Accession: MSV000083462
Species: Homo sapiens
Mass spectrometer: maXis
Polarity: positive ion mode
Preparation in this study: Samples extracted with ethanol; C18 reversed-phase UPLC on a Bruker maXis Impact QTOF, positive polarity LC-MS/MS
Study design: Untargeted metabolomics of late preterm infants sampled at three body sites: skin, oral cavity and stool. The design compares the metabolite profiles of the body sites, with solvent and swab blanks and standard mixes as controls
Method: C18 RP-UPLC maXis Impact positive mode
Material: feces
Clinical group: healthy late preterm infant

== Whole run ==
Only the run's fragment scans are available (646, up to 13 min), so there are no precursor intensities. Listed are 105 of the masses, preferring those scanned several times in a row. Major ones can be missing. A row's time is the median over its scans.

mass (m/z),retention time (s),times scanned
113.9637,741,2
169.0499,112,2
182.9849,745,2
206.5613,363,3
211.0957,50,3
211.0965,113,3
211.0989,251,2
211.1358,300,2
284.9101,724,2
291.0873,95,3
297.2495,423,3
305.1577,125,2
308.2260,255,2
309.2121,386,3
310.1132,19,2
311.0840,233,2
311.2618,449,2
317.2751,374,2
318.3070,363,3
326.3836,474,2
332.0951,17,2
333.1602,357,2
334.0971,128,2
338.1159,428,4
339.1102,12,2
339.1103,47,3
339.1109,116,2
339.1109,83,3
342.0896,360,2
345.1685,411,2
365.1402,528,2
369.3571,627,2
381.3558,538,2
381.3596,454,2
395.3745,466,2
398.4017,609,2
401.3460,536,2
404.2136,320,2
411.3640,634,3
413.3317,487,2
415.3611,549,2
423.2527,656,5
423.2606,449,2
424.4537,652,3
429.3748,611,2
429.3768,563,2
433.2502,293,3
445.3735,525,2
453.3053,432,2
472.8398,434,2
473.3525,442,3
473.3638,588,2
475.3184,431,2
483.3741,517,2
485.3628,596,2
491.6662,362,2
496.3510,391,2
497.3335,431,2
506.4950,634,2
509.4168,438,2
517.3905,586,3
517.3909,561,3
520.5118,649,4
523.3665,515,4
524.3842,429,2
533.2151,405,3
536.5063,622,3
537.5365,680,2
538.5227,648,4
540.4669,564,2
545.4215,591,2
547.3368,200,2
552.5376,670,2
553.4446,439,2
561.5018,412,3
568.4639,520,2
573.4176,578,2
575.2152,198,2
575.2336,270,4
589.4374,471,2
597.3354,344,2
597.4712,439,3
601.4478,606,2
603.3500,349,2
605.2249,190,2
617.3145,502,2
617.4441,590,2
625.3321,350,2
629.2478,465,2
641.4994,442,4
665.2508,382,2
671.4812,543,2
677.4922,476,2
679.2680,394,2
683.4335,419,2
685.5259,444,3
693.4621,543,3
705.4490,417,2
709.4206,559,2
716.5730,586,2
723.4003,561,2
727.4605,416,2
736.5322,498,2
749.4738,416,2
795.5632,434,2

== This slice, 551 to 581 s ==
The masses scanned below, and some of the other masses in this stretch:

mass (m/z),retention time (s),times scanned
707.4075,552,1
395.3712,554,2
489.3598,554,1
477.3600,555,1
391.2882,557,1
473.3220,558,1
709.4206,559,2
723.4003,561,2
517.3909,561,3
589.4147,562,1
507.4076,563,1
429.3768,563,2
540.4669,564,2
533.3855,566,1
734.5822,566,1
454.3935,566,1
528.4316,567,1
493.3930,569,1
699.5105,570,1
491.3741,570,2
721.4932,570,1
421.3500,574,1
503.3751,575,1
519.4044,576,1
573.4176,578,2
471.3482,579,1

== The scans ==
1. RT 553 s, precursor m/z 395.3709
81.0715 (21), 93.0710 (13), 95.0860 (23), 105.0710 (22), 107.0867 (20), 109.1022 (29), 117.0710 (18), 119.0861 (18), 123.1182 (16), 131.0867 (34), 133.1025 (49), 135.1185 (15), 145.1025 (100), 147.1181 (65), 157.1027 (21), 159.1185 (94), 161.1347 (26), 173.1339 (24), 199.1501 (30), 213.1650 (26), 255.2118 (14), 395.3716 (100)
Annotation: Likely formula C29H50O2 ([M+H-2H2O]+, ion C29H47+). Class: Steroids and steroid derivatives.
Peak formulas, by exact mass:
81.0715 C6H9+
93.0710 C7H9+
95.0860 C7H11+
105.0710 C8H9+
107.0867 C8H11+
109.1022 C8H13+
117.0710 C9H9+
119.0861 C9H11+
123.1182 C9H15+
131.0867 C10H11+
133.1025 C10H13+
135.1185 C10H15+
145.1025 C11H13+
147.1181 C11H15+
157.1027 C12H13+
159.1185 C12H15+
161.1347 C12H17+
173.1339 C13H17+
199.1501 C15H19+
213.1650 C16H21+
255.2118 C19H27+
395.3716 precursor

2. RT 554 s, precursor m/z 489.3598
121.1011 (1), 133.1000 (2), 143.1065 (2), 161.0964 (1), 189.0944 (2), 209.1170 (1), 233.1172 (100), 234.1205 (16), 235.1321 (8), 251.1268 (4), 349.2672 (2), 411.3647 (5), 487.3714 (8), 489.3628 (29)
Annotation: Likely formula C28H50O5 ([M+Na]+, ion C28H50NaO5+).
Peak formulas, by exact mass:
411.3647 C27H48NaO+ loss of CH2O4

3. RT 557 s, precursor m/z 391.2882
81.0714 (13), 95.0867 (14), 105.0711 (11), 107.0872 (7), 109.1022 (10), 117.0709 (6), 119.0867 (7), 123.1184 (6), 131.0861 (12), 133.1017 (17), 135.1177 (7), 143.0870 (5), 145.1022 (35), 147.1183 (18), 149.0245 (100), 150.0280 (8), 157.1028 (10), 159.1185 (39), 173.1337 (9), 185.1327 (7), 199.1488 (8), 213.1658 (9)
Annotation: Ion formula probably C24H39O4+. Class: Steroids and steroid derivatives.
Peak formulas, by exact mass:
81.0714 C6H9+
95.0867 C7H11+
105.0711 C8H9+
107.0872 C8H11+
109.1022 C8H13+
117.0709 C9H9+
119.0867 C9H11+
123.1184 C9H15+
131.0861 C10H11+
133.1017 C10H13+
135.1177 C10H15+
143.0870 C11H11+
145.1022 C11H13+
147.1183 C11H15+
149.0245 C8H5O3+
157.1028 C12H13+
159.1185 C12H15+
173.1337 C13H17+
185.1327 C14H17+
199.1488 C15H19+
213.1658 C16H21+

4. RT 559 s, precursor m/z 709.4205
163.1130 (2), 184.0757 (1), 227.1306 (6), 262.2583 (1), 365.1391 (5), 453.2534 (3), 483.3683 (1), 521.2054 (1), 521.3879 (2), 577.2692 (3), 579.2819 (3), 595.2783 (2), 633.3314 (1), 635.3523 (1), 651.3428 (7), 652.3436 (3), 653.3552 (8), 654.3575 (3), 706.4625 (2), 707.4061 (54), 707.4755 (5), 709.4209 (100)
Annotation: Neutral losses: C4H8 to 653.3552.

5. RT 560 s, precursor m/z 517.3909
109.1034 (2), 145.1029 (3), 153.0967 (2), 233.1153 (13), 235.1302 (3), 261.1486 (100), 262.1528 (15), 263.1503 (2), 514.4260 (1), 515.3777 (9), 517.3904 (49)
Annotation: Likely formula C30H54O5 ([M+Na]+, ion C30H54NaO5+).

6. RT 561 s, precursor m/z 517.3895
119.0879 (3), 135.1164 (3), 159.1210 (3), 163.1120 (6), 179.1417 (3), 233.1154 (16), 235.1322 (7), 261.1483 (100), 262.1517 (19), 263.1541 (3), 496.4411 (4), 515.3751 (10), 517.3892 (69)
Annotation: Likely formula C30H54O5 ([M+Na]+, ion C30H54NaO5+).
Peak formulas, by exact mass:
163.1120 C11H15O+
517.3892 precursor

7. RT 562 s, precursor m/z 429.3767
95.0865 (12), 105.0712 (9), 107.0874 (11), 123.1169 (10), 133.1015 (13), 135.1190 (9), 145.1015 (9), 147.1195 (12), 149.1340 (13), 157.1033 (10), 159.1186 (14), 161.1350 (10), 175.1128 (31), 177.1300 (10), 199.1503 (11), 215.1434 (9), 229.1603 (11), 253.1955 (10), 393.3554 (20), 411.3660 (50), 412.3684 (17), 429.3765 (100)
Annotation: [M+H]+ of C29H48O2; a weak lead is CCC(CCC(C)C1CCC2C3C(=O)C=C4CC(O)CCC4(C)C3CCC12C)C(C)C or something close to it. Class: Steroids and steroid derivatives.
Ranked candidates for C29H48O2 [M+H]+:
CCC(CCC(C)C1CCC2C3C(=O)C=C4CC(O)CCC4(C)C3CCC12C)C(C)C 0.35
CCC(CCC(C)C1CCC2C3C(C=O)=C4CC(O)CCC4(C)C3CCC12C)C(C)C 0.07
Stigmastane-3,6-dione, CCC(CCC(C)C1CCC2C3CC(=O)C4CC(=O)CCC4(C)C3CCC12C)C(C)C 0.05
not listed 0.53
Peak formulas, by exact mass:
95.0865 C7H11+
105.0712 C8H9+
107.0874 C8H11+
123.1169 C9H15+
133.1015 C10H13+
135.1190 C10H15+
145.1015 C11H13+
149.1340 C11H17+
157.1033 C12H13+
159.1186 C12H15+
175.1128 C12H15O+
177.1300 C12H17O+
199.1503 C15H19+
215.1434 C15H19O+
229.1603 C16H21O+
393.3554 C29H45+ loss of 2 H2O
411.3660 C29H47O+ loss of H2O
429.3765 precursor

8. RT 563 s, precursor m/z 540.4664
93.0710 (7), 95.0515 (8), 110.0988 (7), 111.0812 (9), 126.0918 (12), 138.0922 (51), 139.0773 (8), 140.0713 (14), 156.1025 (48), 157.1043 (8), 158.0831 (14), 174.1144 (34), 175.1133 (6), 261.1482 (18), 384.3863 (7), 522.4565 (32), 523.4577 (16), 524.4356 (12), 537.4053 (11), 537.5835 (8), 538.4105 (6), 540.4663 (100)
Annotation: Tentatively the lipid Cer 32:2;O4 (C32H61NO5, [M+H]+). A better scan would help confirm this.
Peak formulas, by exact mass:
93.0710 C7H9+
111.0812 C7H11O+
126.0918 C7H12NO+
138.0922 C8H12NO+
139.0773 C8H11O2+
140.0713 C7H10NO2+
156.1025 C8H14NO2+
158.0831 C7H12NO3+
174.1144 C8H16NO3+
175.1133 C12H15O+
261.1482 C16H21O3+
384.3863 C24H50NO2+
522.4565 C32H60NO4+ loss of H2O
524.4356 C31H58NO5+ loss of CH4
540.4663 precursor

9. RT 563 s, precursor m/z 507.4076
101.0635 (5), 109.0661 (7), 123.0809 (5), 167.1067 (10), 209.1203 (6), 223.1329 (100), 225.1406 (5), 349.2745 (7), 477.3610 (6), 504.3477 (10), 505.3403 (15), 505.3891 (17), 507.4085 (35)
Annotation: Ion formula probably C29H56NaO5+. A better scan would help confirm this.
Peak formulas, by exact mass:
109.0661 C7H9O+
123.0809 C8H11O+
209.1203 C12H17O3+
349.2745 C20H38NaO3+
477.3610 C27H50NaO5+ loss of C2H6
507.4085 precursor

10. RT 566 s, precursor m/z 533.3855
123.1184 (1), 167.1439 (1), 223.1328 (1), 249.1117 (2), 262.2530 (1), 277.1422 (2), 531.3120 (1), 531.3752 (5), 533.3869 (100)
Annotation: Ranked ion formulas (unconfirmed): C32H53O6+ 0.67. Top candidate: [M+H]+ of C32H52O6. Under C32H53O6+: fragments: 277.1422 C16H21O4+, 249.1117 C14H17O4+, 223.1328 C13H19O3+, 167.1439 C11H19O+, 123.1184 C9H15+.

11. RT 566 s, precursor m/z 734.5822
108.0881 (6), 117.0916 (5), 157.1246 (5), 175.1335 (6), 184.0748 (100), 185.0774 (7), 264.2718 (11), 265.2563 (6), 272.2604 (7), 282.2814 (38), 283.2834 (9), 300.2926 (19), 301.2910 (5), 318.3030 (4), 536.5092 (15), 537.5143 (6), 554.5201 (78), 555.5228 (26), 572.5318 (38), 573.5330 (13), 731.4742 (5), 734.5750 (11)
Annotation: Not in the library, but it fragments like HexCer 36:0;O4 offset by -28.0313 = -C2H4. Ion C40H80NO10+, neutral C40H79NO10. The link is tentative.
Peak formulas, by exact mass:
184.0748 C12H10NO+
264.2718 C18H34N+
272.2604 C16H34NO2+
282.2814 C18H36NO+
300.2926 C18H38NO2+
318.3030 C18H40NO3+
536.5092 C34H66NO3+
554.5201 C34H68NO4+
734.5750 precursor

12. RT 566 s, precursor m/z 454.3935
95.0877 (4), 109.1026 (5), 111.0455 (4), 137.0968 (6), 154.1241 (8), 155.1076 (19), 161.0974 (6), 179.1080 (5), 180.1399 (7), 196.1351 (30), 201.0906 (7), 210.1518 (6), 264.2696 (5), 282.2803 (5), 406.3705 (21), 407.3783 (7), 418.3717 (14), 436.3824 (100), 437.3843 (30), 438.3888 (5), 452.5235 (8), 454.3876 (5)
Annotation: Ion formula C27H52NO4+; adduct and structure open.
Peak formulas, by exact mass:
109.1026 C8H13+
111.0455 C6H7O2+
137.0968 C9H13O+
154.1241 C9H16NO+
155.1076 C9H15O2+
161.0974 C11H13O+
179.1080 C11H15O2+
180.1399 C11H18NO+
196.1351 C11H18NO2+
210.1518 C12H20NO2+
264.2696 C18H34N+
282.2803 C18H36NO+
406.3705 C26H48NO2+ loss of CH4O2
418.3717 C27H48NO2+ loss of 2 H2O
436.3824 C27H50NO3+ loss of H2O
454.3876 precursor

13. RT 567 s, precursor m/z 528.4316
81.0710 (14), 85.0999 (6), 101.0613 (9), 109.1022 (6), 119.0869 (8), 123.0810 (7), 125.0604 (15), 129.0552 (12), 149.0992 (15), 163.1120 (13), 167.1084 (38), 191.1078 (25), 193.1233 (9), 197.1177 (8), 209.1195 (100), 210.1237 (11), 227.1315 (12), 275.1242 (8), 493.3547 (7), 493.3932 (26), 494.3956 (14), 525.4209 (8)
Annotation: Neutral losses: H2O + NH3 to 493.3932. Fragments with one fitting formula: 109.1022 C8H13+, 85.0999 C6H13+, 81.0710 C6H9+. Ranked ion formulas (unconfirmed): C30H58NO6+ 0.08.

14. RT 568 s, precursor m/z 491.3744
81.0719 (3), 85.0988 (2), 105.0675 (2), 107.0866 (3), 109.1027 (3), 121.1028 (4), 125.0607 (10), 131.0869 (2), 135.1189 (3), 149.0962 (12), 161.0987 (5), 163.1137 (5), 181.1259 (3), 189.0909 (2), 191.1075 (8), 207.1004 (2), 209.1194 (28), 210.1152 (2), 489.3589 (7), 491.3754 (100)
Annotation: Fragments with one fitting formula: 135.1189 C10H15+, 121.1028 C9H13+, 109.1027 C8H13+, 107.0866 C8H11+, 81.0719 C6H9+.

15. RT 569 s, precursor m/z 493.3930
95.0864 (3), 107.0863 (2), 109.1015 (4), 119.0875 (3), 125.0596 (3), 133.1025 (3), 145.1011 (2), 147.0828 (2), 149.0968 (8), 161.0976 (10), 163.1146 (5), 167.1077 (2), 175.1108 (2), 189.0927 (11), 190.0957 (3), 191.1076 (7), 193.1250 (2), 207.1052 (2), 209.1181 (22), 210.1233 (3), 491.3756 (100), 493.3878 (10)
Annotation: Ranked ion formulas (unconfirmed): C30H53O5+ 0.26; C27H57O5S+ 0.11.

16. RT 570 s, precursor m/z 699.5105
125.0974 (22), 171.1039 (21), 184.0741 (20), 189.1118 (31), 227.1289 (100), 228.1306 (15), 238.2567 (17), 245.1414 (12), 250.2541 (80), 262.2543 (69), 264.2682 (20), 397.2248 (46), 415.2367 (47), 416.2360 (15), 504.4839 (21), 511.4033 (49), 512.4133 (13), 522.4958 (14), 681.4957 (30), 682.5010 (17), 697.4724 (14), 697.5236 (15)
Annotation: Likely formula C39H70O10 ([M+H]+, ion C39H71O10+). A better scan would help confirm this.
Peak formulas, by exact mass:
125.0974 C8H13O+
171.1039 C9H15O3+
189.1118 C9H17O4+
227.1289 C12H19O4+
245.1414 C12H21O5+
397.2248 C21H33O7+
415.2367 C21H35O8+
511.4033 C30H55O6+
681.4957 C39H69O9+ loss of H2O

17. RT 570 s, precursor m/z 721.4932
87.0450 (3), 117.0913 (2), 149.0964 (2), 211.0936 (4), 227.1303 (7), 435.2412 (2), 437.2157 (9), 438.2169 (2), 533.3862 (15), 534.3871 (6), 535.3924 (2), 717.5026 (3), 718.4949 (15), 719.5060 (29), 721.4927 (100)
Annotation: Appears at about the same time as scan 16, and together they fit one molecule, C39H70O10, as [M+H]+ there and [M+Na]+ here. So this ion is probably C39H70NaO10+.

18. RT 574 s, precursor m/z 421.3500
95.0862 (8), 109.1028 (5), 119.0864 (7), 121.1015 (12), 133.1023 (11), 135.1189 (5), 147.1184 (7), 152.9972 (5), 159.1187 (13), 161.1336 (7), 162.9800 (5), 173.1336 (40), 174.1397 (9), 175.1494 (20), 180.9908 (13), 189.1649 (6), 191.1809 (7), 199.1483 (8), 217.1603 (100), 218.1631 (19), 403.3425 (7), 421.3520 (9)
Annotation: Ion formula C30H45O+; adduct and structure open.
Peak formulas, by exact mass:
95.0862 C7H11+
109.1028 C8H13+
119.0864 C9H11+
121.1015 C9H13+
133.1023 C10H13+
135.1189 C10H15+
147.1184 C11H15+
159.1187 C12H15+
161.1336 C12H17+
173.1336 C13H17+
175.1494 C13H19+
189.1649 C14H21+
191.1809 C14H23+
199.1483 C15H19+
217.1603 C15H21O+
421.3520 precursor

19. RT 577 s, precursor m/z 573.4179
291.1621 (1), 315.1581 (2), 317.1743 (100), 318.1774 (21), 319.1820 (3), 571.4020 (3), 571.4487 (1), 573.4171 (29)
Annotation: Likely formula C33H58O6 ([M+Na]+, ion C33H58NaO6+).
Peak formulas, by exact mass:
317.1743 C17H26NaO4+
573.4171 precursor

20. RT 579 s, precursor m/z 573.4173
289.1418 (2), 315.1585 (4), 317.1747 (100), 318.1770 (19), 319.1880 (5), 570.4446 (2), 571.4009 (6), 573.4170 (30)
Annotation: Likely formula C33H58O6 ([M+Na]+, ion C33H58NaO6+).
Peak formulas, by exact mass:
317.1747 C17H26NaO4+
573.4170 precursor

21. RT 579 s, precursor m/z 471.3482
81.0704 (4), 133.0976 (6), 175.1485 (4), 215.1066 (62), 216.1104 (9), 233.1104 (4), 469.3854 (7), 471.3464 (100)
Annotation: Ion formula probably C30H47O4+.
Peak formulas, by exact mass:
81.0704 C6H9+
175.1485 C13H19+
215.1066 C14H15O2+
471.3464 precursor

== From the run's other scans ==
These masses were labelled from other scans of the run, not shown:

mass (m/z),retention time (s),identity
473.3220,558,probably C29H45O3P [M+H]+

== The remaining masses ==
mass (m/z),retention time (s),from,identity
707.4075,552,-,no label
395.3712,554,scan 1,probably C29H50O2 [M+H-2H2O]+
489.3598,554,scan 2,probably C28H50O5 [M+Na]+
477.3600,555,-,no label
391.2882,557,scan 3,tentatively C24H39O4+
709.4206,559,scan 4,no label
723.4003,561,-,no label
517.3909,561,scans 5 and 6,probably C30H54O5 [M+Na]+
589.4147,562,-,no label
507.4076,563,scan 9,tentatively C29H56NaO5+
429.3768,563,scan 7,"tentatively CCC(CCC(C)C1CCC2C3C(=O)C=C4CC(O)CCC4(C)C3CCC12C)C(C)C or an isomer, C29H48O2 [M+H]+"
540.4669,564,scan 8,"tentatively Cer 32:2;O4, C32H61NO5 [M+H]+"
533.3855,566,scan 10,no label
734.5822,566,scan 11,C40H80NO10+
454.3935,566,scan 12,C27H52NO4+
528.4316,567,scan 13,no label
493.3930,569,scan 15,no label
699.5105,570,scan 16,probably C39H70O10 [M+H]+
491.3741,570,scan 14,no label
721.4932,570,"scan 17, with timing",probably [M+Na]+ of the molecule that gives 699.5105 (C39H70O10)
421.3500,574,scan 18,C30H45O+
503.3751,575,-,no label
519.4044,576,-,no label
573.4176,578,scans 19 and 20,probably C33H58O6 [M+Na]+
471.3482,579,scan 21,tentatively C30H47O4+

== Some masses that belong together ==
- At 570 s, 2 masses probably come from one molecule, C39H70O10: 699.5105 [M+H]+ and 721.4932 [M+Na]+.